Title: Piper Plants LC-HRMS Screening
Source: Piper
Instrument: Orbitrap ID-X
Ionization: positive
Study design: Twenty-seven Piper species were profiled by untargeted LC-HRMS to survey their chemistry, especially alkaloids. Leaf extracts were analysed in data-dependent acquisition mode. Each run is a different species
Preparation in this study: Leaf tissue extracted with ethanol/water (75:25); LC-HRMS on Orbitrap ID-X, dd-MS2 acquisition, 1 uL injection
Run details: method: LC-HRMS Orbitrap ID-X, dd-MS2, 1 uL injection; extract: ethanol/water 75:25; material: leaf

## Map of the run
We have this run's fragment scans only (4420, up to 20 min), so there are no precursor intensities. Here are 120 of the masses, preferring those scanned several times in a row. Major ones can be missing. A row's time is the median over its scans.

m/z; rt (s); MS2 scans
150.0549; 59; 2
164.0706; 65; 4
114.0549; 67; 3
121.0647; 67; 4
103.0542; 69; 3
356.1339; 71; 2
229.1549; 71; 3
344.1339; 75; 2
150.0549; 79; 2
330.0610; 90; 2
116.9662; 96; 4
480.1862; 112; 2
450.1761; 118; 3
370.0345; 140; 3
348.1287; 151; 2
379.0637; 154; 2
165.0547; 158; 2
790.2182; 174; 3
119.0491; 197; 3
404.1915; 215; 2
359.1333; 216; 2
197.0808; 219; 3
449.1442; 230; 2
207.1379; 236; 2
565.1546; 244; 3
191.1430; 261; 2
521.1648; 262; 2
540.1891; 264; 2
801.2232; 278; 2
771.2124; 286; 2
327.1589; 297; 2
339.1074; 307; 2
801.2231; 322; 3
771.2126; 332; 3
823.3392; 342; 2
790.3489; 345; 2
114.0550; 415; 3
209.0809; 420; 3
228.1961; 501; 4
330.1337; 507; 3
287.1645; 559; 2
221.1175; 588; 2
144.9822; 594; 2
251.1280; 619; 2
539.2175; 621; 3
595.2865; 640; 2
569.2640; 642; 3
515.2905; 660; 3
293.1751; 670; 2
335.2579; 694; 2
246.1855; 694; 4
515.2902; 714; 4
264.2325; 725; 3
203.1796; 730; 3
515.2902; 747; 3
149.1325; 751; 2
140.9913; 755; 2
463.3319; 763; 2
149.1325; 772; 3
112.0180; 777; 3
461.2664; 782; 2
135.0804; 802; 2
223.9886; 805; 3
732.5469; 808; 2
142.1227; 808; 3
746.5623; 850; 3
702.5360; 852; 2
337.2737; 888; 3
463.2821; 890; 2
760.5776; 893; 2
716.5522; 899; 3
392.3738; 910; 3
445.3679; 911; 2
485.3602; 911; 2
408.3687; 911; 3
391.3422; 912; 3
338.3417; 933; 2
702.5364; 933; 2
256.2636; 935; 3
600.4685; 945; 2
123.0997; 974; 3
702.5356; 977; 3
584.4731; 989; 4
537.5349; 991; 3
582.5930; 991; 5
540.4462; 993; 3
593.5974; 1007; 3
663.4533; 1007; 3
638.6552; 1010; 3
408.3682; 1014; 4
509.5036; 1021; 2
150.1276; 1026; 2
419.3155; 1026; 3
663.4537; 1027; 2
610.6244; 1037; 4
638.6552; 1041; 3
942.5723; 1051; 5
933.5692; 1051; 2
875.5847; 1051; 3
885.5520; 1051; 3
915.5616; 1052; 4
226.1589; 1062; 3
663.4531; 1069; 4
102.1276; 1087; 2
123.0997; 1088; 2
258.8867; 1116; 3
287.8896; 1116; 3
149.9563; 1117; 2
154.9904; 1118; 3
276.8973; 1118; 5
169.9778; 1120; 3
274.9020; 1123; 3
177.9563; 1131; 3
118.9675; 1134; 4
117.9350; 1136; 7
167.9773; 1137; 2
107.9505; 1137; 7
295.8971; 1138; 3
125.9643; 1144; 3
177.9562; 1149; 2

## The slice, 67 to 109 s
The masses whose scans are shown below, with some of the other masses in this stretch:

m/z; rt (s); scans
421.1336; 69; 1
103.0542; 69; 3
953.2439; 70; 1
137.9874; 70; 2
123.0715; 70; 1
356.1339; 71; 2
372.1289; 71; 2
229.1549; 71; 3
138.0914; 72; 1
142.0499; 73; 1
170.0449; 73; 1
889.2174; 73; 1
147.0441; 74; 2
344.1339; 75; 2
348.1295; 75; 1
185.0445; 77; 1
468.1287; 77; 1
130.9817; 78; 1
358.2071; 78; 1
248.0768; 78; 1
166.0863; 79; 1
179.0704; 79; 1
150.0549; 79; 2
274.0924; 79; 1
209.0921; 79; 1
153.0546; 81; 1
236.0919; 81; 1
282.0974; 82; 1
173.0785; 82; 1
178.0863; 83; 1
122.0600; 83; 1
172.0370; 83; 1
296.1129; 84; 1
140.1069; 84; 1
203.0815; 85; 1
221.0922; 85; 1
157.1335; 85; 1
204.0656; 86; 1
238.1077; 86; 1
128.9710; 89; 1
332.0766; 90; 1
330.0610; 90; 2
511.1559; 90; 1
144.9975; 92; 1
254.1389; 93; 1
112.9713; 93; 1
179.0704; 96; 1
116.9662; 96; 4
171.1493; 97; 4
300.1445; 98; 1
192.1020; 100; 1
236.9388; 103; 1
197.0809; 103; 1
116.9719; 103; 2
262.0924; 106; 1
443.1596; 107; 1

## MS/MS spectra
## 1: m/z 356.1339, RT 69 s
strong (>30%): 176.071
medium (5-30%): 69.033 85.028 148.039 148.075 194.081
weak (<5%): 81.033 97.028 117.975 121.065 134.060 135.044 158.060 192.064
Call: Tentative composition C16H22NO8+. Confidence 0.77.
Fragment ions: 69.033 C4H5O+; 85.028 C4H5O2+; 148.039 C8H6NO2+; 148.075 C9H10NO+; 176.071 C10H10NO2+; 194.081 C10H12NO3+

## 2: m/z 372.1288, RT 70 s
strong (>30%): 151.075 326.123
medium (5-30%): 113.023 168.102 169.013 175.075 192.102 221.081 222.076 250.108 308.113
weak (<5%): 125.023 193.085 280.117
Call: The ion is C16H22NO9+. Confidence 0.99.
Fragment ions: 113.023 C5H5O3+; 151.075 C9H11O2+; 168.102 C9H14NO2+; 169.013 C7H5O5+; 175.075 C11H11O2+; 192.102 C11H14NO2+; 221.081 C12H13O4+; 222.076 C11H12NO4+; 250.108 C13H16NO4+; 280.117 C14H18NO5+ (C2H4O4 lost); 308.113 C15H18NO6+ (CH2O2 + H2O lost); 326.123 C15H20NO7+ (CH2O2 lost)

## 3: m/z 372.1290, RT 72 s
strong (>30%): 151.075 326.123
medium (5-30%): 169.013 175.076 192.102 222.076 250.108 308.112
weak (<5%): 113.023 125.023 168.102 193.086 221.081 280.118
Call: The ion is C16H22NO9+. Confidence 0.99.
Fragment ions: 151.075 C9H11O2+; 169.013 C7H5O5+; 175.076 C11H11O2+; 192.102 C11H14NO2+; 221.081 C12H13O4+; 222.076 C11H12NO4+; 250.108 C13H16NO4+; 280.118 C14H18NO5+ (C2H4O4 lost); 308.112 C15H18NO6+ (CH2O2 + H2O lost); 326.123 C15H20NO7+ (CH2O2 lost)

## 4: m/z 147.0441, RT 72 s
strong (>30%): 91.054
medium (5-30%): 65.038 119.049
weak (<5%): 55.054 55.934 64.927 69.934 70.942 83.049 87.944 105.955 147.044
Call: The ion is C9H7O2+. Confidence 1.00.
Fragment ions: 65.038 C5H5+ (C4H2O2 lost); 91.054 C7H7+ (C2O2 lost); 119.049 C8H7O+ (CO lost); 147.044 C9H7O2+ precursor

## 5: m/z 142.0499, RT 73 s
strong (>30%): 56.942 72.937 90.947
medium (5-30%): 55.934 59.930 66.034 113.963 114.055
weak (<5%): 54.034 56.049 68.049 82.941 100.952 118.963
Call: The ion is C6H8NO3+. May be an in-source fragment. Some main peaks are unassigned, so the spectrum may be mixed.

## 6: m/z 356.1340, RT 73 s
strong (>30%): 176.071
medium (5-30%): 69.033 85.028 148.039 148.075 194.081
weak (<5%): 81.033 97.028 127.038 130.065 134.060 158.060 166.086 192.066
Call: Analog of 3-[4-[(2S,3R,4S,5S,6R)-3,4,5-trihydroxy-6-(hydroxymethyl)oxan-2-yl]oxyphenyl]prop-2-enoic acid (O=C(O)C=Cc1ccc(OC2OC(CO)C(O)C(O)C2O)cc1); mass difference +29.0265, +CH3N. Formula C16H21NO8, [M+H]+. The formula is firmer than the structure.
Fragment ions: 81.033 C5H5O+; 85.028 C4H5O2+; 97.028 C5H5O2+; 127.038 C6H7O3+; 148.039 C8H6NO2+; 148.075 C9H10NO+; 176.071 C10H10NO2+; 194.081 C10H12NO3+

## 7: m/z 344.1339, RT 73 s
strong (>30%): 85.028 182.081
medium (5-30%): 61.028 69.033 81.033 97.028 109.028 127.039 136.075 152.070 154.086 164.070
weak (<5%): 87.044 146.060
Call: The ion is C15H22NO8+. Confidence 1.00.
Fragment ions: 61.028 C2H5O2+; 69.033 C4H5O+; 81.033 C5H5O+; 85.028 C4H5O2+; 97.028 C5H5O2+; 109.028 C6H5O2+; 127.039 C6H7O3+; 136.075 C8H10NO+; 152.070 C8H10NO2+; 154.086 C8H12NO2+; 164.070 C9H10NO2+; 182.081 C9H12NO3+

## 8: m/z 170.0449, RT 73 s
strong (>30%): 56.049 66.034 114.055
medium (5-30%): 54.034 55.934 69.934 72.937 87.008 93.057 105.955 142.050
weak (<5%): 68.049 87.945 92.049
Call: The ion is C7H8NO4+. Confidence 0.97.
Fragment ions: 54.034 C3H4N+; 56.049 C3H6N+; 66.034 C4H4N+; 68.049 C4H6N+; 87.008 C3H3O3+ (C4H5NO lost); 92.049 C6H6N+ (CH2O4 lost); 114.055 C5H8NO2+ (C2O2 lost); 142.050 C6H8NO3+ (CO lost)

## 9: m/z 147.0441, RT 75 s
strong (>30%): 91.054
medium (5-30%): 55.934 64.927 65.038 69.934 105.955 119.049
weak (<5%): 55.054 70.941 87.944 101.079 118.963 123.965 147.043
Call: The ion is C9H7O2+. Confidence 1.00.
Fragment ions: 65.038 C5H5+ (C4H2O2 lost); 91.054 C7H7+ (C2O2 lost); 119.049 C8H7O+ (CO lost); 147.043 C9H7O2+ precursor

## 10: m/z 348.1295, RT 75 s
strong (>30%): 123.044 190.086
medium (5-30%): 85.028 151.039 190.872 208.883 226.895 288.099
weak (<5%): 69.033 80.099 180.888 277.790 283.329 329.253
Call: Formula candidates: C14H22NO9+, score 0.60. Under C14H22NO9+: fragment formulas: 190.086 C11H12NO2+, 151.039 C8H7O3+, 123.044 C7H7O2+, 85.028 C4H5O2+, 69.033 C4H5O+.

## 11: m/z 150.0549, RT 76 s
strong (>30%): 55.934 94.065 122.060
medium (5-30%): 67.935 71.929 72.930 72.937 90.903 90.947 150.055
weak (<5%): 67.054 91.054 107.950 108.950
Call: The ion is C8H8NO2+. Confidence 1.00.
Fragment ions: 94.065 C6H8N+ (C2O2 lost); 122.060 C7H8NO+ (CO lost); 150.055 C8H8NO2+ precursor

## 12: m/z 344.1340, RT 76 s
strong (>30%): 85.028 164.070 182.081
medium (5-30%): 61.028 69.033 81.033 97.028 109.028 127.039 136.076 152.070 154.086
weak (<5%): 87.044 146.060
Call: The ion is C15H22NO8+. Confidence 1.00.
Fragment ions: 61.028 C2H5O2+; 69.033 C4H5O+; 81.033 C5H5O+; 85.028 C4H5O2+; 97.028 C5H5O2+; 109.028 C6H5O2+; 127.039 C6H7O3+; 136.076 C8H10NO+; 152.070 C8H10NO2+; 154.086 C8H12NO2+; 164.070 C9H10NO2+; 182.081 C9H12NO3+

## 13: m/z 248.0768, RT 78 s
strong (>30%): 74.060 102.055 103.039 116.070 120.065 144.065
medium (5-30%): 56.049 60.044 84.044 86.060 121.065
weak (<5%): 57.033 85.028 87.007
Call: Ion C9H14NO7+, likely [M+H]+ of C9H13NO7; structure open. Confidence 0.85.
Fragment ions: 56.049 C3H6N+; 57.033 C3H5O+; 60.044 C2H6NO+; 74.060 C3H8NO+; 84.044 C4H6NO+; 86.060 C4H8NO+; 87.007 C3H3O3+; 102.055 C4H8NO2+; 103.039 C4H7O3+; 116.070 C5H10NO2+; 120.065 C4H10NO3+; 121.065 C8H9O+; 144.065 C6H10NO3+

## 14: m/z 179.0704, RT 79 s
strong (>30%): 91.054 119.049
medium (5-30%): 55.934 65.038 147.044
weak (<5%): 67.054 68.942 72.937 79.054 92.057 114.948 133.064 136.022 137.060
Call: The ion is C10H11O3+. Confidence 1.00.
Fragment ions: 65.038 C5H5+; 91.054 C7H7+ (C3H4O3 lost); 119.049 C8H7O+ (C2H4O2 lost); 147.044 C9H7O2+ (CH4O lost)
Structure candidates for C10H10O3 [M+H]+, most likely first: 6% Coniferyl aldehyde, COc1cc(C=CC=O)ccc1O; 5% CC=CC1=CC(=O)C(OC)=CC1=O (in silico); 89% none of these

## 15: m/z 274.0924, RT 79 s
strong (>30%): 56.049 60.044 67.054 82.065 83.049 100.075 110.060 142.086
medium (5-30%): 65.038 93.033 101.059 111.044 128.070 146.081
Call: Tentative composition C11H16NO7+. Confidence 0.50.
Fragment ions: 56.049 C3H6N+; 60.044 C2H6NO+; 65.038 C5H5+; 67.054 C5H7+; 82.065 C5H8N+; 83.049 C5H7O+; 93.033 C6H5O+; 100.075 C5H10NO+; 101.059 C5H9O2+; 110.060 C6H8NO+; 111.044 C6H7O2+; 128.070 C6H10NO2+; 142.086 C7H12NO2+; 146.081 C6H12NO3+

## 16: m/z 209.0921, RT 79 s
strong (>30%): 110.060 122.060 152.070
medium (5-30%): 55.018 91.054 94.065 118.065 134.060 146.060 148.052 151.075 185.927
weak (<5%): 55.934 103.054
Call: Ion C10H13N2O3+, likely [M+H]+ of C10H12N2O3; structure open. Confidence 0.88.
Fragment ions: 55.018 C3H3O+; 91.054 C7H7+; 94.065 C6H8N+; 110.060 C6H8NO+ (C4H5NO2 lost); 118.065 C8H8N+ (C2H5NO3 lost); 122.060 C7H8NO+ (C3H5NO2 lost); 134.060 C8H8NO+ (C2H5NO2 lost); 146.060 C9H8NO+ (CH5NO2 lost); 151.075 C9H11O2+ (CH2N2O lost); 152.070 C8H10NO2+ (C2H3NO lost)

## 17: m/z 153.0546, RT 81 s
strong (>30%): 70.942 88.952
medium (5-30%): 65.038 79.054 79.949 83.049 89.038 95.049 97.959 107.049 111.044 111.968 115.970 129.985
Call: Ion C8H9O3+, likely [M+H]+ of C8H8O3; structure open. Some main peaks are unassigned, so the spectrum may be mixed.

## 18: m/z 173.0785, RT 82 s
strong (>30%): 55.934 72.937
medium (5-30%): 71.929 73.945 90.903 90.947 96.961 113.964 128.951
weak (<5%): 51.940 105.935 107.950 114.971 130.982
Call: Reads as inorganic or metal-containing ion. Confidence 0.80.

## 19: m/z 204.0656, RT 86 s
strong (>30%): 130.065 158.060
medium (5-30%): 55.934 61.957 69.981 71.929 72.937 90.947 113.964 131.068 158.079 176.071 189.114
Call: Ion C11H10NO3+, likely [M+H]+ of C11H9NO3; structure open. Confidence 1.00. Likely class: Indoles and derivatives.
Fragment ions: 130.065 C9H8N+ (C2H2O3 lost); 158.060 C10H8NO+ (CH2O2 lost); 176.071 C10H10NO2+ (CO lost)
Structure candidates for C11H9NO3 [M+H]+, most likely first: 26% Indole-3-pyrubate, O=C(O)C(=O)Cc1c[nH]c2ccccc12; 5% 3-(1H-indol-2-yl)-2-oxopropanoic acid, O=C(O)C(=O)Cc1cc2ccccc2[nH]1; 69% none of these

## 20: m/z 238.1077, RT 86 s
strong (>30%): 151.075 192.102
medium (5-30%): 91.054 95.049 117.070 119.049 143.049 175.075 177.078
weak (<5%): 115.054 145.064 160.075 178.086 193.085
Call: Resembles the [M+H]+ spectrum of 3-Methyl-L-phenylalanine (Cc1cccc(CC(N)C(=O)O)c1, m/z 180.1019); the precursor differs by +C2H2O2. Likely C12H15NO4, observed as [M+H]+. The link is tentative.
Fragment ions: 91.054 C7H7+; 95.049 C6H7O+; 115.054 C9H7+; 117.070 C9H9+; 145.064 C10H9O+ (C2H7NO3 lost); 151.075 C9H11O2+ (C3H5NO2 lost); 175.075 C11H11O2+ (CH5NO2 lost); 177.078 C10H11NO2+•; 192.102 C11H14NO2+ (CH2O2 lost)

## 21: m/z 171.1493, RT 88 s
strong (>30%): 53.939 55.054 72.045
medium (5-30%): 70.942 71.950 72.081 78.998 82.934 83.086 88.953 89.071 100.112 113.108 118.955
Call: Ion C9H19N2O+, likely [M+H]+ of C9H18N2O; structure open. Confidence 0.91.
Fragment ions: 55.054 C4H7+; 72.045 C3H6NO+ (C6H13N lost); 72.081 C4H10N+ (C5H9NO lost); 83.086 C6H11+ (C3H8N2O lost); 89.071 C3H9N2O+ (C6H10 lost); 100.112 C6H14N+ (C3H5NO lost); 113.108 C6H13N2+ (C3H6O lost)
Structure candidates for C9H18N2O [M+H]+, most likely first: 32% 3-Cyclohexyl-1,1-dimethylurea, CN(C)C(=O)NC1CCCCC1; 68% none of these

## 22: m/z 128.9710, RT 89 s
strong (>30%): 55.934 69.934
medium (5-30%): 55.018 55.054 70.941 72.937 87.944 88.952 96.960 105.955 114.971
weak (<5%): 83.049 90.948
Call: Reads as inorganic or metal-containing ion. Confidence 0.80.

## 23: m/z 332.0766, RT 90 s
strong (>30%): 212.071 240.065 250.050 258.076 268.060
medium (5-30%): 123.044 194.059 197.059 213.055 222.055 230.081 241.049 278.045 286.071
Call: The ion is C16H14NO7+. Confidence 0.99.
Fragment ions: 123.044 C7H7O2+; 194.059 C13H8NO+; 197.059 C13H9O2+; 212.071 C13H10NO2+; 213.055 C13H9O3+; 222.055 C14H8NO2+; 230.081 C13H12NO3+; 240.065 C14H10NO3+ (C2H4O4 lost); 241.049 C14H9O4+ (C2H5NO3 lost); 250.050 C15H8NO3+; 258.076 C14H12NO4+ (C2H2O3 lost); 268.060 C15H10NO4+ (CH2O2 + H2O lost); 286.071 C15H12NO5+ (CH2O2 lost)

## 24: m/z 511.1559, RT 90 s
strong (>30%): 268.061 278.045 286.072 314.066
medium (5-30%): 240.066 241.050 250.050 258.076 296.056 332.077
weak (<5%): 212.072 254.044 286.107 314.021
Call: Tentative composition C22H27N2O12+. Confidence 0.60.
Fragment ions: 240.066 C14H10NO3+; 241.050 C14H9O4+; 250.050 C15H8NO3+; 258.076 C14H12NO4+; 268.061 C15H10NO4+; 286.072 C15H12NO5+; 314.066 C16H12NO6+; 332.077 C16H14NO7+

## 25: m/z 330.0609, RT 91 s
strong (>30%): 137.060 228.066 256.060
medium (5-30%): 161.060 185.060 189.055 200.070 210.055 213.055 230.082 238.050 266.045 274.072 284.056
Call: Tentative composition C16H12NO7+. Confidence 0.76.
Fragment ions: 161.060 C10H9O2+; 185.060 C12H9O2+; 189.055 C11H9O3+; 200.070 C12H10NO2+; 210.055 C13H8NO2+; 213.055 C13H9O3+; 228.066 C13H10NO3+; 230.082 C13H12NO3+ (C3O4 lost); 238.050 C14H8NO3+ (C2H4O4 lost); 256.060 C14H10NO4+ (C2H2O3 lost); 266.045 C15H8NO4+ (CH2O2 + H2O lost); 274.072 C14H12NO5+ (C2O2 lost); 284.056 C15H10NO5+ (CH2O2 lost)

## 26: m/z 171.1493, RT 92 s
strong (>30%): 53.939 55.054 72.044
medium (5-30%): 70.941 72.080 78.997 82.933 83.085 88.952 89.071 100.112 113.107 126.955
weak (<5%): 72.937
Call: Ion C9H19N2O+, likely [M+H]+ of C9H18N2O; structure open. Confidence 0.91.
Fragment ions: 55.054 C4H7+; 72.044 C3H6NO+ (C6H13N lost); 72.080 C4H10N+ (C5H9NO lost); 83.085 C6H11+ (C3H8N2O lost); 89.071 C3H9N2O+ (C6H10 lost); 100.112 C6H14N+ (C3H5NO lost); 113.107 C6H13N2+ (C3H6O lost)
Structure candidates for C9H18N2O [M+H]+, most likely first: 32% 3-Cyclohexyl-1,1-dimethylurea, CN(C)C(=O)NC1CCCCC1; 68% none of these

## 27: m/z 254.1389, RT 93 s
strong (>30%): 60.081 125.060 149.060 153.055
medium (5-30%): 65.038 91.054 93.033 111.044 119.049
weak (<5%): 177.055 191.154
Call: The ion is C13H20NO4+. Confidence 1.00.
Fragment ions: 60.081 C3H10N+; 65.038 C5H5+; 91.054 C7H7+; 93.033 C6H5O+; 111.044 C6H7O2+; 119.049 C8H7O+; 125.060 C7H9O2+; 149.060 C9H9O2+; 153.055 C8H9O3+; 177.055 C10H9O3+

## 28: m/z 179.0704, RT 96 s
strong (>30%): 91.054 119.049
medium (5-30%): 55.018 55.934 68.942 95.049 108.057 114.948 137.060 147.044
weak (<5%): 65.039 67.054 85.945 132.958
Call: The ion is C10H11O3+. Confidence 1.00.
Fragment ions: 55.018 C3H3O+; 65.039 C5H5+; 67.054 C5H7+; 91.054 C7H7+ (C3H4O3 lost); 95.049 C6H7O+ (C4H4O2 lost); 119.049 C8H7O+ (C2H4O2 lost); 137.060 C8H9O2+ (C2H2O lost); 147.044 C9H7O2+ (CH4O lost)

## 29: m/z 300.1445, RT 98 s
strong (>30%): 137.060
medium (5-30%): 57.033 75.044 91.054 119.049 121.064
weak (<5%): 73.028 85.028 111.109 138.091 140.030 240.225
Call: The ion is C14H22NO6+. Confidence 1.00.
Fragment ions: 57.033 C3H5O+; 75.044 C3H7O2+; 91.054 C7H7+; 119.049 C8H7O+; 121.064 C8H9O+; 137.060 C8H9O2+

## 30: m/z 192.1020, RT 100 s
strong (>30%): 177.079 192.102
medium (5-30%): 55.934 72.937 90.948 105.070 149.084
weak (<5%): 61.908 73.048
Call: The ion is C11H14NO2+. Confidence 0.99.
Fragment ions: 105.070 C8H9+ (C3H5NO2 lost); 149.084 C9H11NO+•; 177.079 C10H11NO2+•; 192.102 C11H14NO2+ precursor

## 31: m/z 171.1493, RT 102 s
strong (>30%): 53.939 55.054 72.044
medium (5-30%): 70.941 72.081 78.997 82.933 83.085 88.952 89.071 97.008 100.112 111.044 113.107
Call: Ion C9H19N2O+, likely [M+H]+ of C9H18N2O; structure open. Confidence 0.98.
Fragment ions: 55.054 C4H7+; 72.044 C3H6NO+ (C6H13N lost); 72.081 C4H10N+ (C5H9NO lost); 83.085 C6H11+ (C3H8N2O lost); 89.071 C3H9N2O+ (C6H10 lost); 100.112 C6H14N+ (C3H5NO lost); 113.107 C6H13N2+ (C3H6O lost)
Structure candidates for C9H18N2O [M+H]+, most likely first: 31% 3-Cyclohexyl-1,1-dimethylurea, CN(C)C(=O)NC1CCCCC1; 69% none of these

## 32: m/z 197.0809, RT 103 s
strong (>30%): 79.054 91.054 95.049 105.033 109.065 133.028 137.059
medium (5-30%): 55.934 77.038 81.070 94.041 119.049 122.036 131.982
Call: Ion C10H13O4+, likely [M+H]+ of C10H12O4; structure open. Confidence 0.83.
Fragment ions: 77.038 C6H5+; 79.054 C6H7+; 81.070 C6H9+; 91.054 C7H7+; 94.041 C6H6O+•; 95.049 C6H7O+; 105.033 C7H5O+ (C3H8O3 lost); 109.065 C7H9O+ (C3H4O3 lost); 119.049 C8H7O+ (C2H6O3 lost); 122.036 C7H6O2+•; 133.028 C8H5O2+; 137.059 C8H9O2+ (C2H4O2 lost)
Structure candidates for C10H12O4 [M+H]+, most likely first: 12% 4-[(E)-2-hydroxyethenyl]-2,6-dimethoxyphenol, COc1cc(C=CO)cc(OC)c1O; 88% none of these

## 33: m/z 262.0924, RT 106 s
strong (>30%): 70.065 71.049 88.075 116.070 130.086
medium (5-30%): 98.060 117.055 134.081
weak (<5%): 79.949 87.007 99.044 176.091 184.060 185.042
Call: Ion C10H16NO7+, likely [M+H]+ of C10H15NO7; structure open. Confidence 0.98. Likely class: Carboxylic acids and derivatives.
Fragment ions: 70.065 C4H8N+; 71.049 C4H7O+; 88.075 C4H10NO+; 98.060 C5H8NO+; 116.070 C5H10NO2+; 117.055 C5H9O3+; 130.086 C6H12NO2+; 134.081 C5H12NO3+

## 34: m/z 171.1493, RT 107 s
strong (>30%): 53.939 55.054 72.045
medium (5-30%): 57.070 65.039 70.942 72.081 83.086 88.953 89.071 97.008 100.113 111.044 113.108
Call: Ion C9H19N2O+, likely [M+H]+ of C9H18N2O; structure open. Confidence 0.95.
Fragment ions: 55.054 C4H7+; 57.070 C4H9+; 65.039 C5H5+; 72.045 C3H6NO+ (C6H13N lost); 72.081 C4H10N+ (C5H9NO lost); 83.086 C6H11+ (C3H8N2O lost); 89.071 C3H9N2O+ (C6H10 lost); 100.113 C6H14N+ (C3H5NO lost); 113.108 C6H13N2+ (C3H6O lost)
Structure candidates for C9H18N2O [M+H]+, most likely first: 21% 3-Cyclohexyl-1,1-dimethylurea, CN(C)C(=O)NC1CCCCC1; 79% none of these

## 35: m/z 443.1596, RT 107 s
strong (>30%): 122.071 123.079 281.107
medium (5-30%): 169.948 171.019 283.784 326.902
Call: Tentative composition C18H27N4O7S+. Confidence 0.67.
Fragment ions: 122.071 C6H8N3+; 123.079 C6H9N3+•; 281.107 C14H19NO3S+•
Structure candidates for C18H26N4O7S [M+H]+, most likely first: 17% Cc1ncc(Cn2c(C)c(CCOC3OC(CO)C(O)C(O)C3O)sc2=O)c(N)n1 (in silico); 83% none of these

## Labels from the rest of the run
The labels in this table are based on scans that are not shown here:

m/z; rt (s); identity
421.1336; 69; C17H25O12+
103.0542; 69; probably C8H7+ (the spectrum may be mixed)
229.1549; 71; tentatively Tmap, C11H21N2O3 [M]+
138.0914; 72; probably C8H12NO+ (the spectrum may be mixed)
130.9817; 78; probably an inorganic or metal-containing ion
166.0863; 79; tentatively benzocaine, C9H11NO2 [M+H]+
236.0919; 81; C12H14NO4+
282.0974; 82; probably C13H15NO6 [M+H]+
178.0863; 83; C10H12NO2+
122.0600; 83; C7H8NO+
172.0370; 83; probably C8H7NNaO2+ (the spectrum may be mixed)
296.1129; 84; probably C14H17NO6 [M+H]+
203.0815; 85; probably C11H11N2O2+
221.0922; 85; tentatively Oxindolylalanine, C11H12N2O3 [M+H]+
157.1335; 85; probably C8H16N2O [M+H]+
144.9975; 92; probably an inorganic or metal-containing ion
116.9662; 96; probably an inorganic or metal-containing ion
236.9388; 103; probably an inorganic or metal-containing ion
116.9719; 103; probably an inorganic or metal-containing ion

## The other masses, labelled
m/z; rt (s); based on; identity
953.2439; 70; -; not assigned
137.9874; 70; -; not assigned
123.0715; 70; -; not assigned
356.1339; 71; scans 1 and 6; probably C16H21NO8 [M+H]+
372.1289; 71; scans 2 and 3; C16H22NO9+
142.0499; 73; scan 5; probably C6H8NO3+ (the spectrum may be mixed)
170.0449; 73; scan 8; C7H8NO4+
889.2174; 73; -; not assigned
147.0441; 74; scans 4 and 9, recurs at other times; C9H7O2+ (perhaps background, or a peak's tail)
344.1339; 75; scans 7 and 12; C15H22NO8+
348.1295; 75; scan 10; not assigned
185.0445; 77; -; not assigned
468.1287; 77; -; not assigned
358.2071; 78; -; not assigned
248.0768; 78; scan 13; probably C9H13NO7 [M+H]+
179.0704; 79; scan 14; C10H11O3+
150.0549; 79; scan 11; C8H8NO2+
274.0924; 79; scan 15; tentatively C11H16NO7+
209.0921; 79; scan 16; probably C10H12N2O3 [M+H]+
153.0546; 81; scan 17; probably C8H8O3 [M+H]+ (the spectrum may be mixed)
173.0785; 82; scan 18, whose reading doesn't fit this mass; not assigned
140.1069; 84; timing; probably [M+H-NH3]+ of the molecule that gives 157.1335 (C8H16N2O)
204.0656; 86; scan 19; probably C11H9NO3 [M+H]+
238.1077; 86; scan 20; probably C12H15NO4 [M+H]+
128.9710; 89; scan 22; probably an inorganic or metal-containing ion
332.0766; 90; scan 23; C16H14NO7+
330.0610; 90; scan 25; tentatively C16H12NO7+
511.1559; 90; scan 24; tentatively C22H27N2O12+
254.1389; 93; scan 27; C13H20NO4+
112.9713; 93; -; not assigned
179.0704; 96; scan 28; C10H11O3+
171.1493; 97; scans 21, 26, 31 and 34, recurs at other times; probably C9H18N2O [M+H]+ (perhaps background, or a peak's tail)
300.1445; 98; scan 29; C14H22NO6+
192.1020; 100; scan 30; C11H14NO2+
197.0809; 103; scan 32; probably C10H12O4 [M+H]+
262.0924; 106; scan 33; probably C10H15NO7 [M+H]+
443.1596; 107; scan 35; tentatively C18H27N4O7S+

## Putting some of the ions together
- At 85 s, 2 masses probably come from one molecule, C8H16N2O: 157.1335 [M+H]+ and 140.1069 [M+H-NH3]+.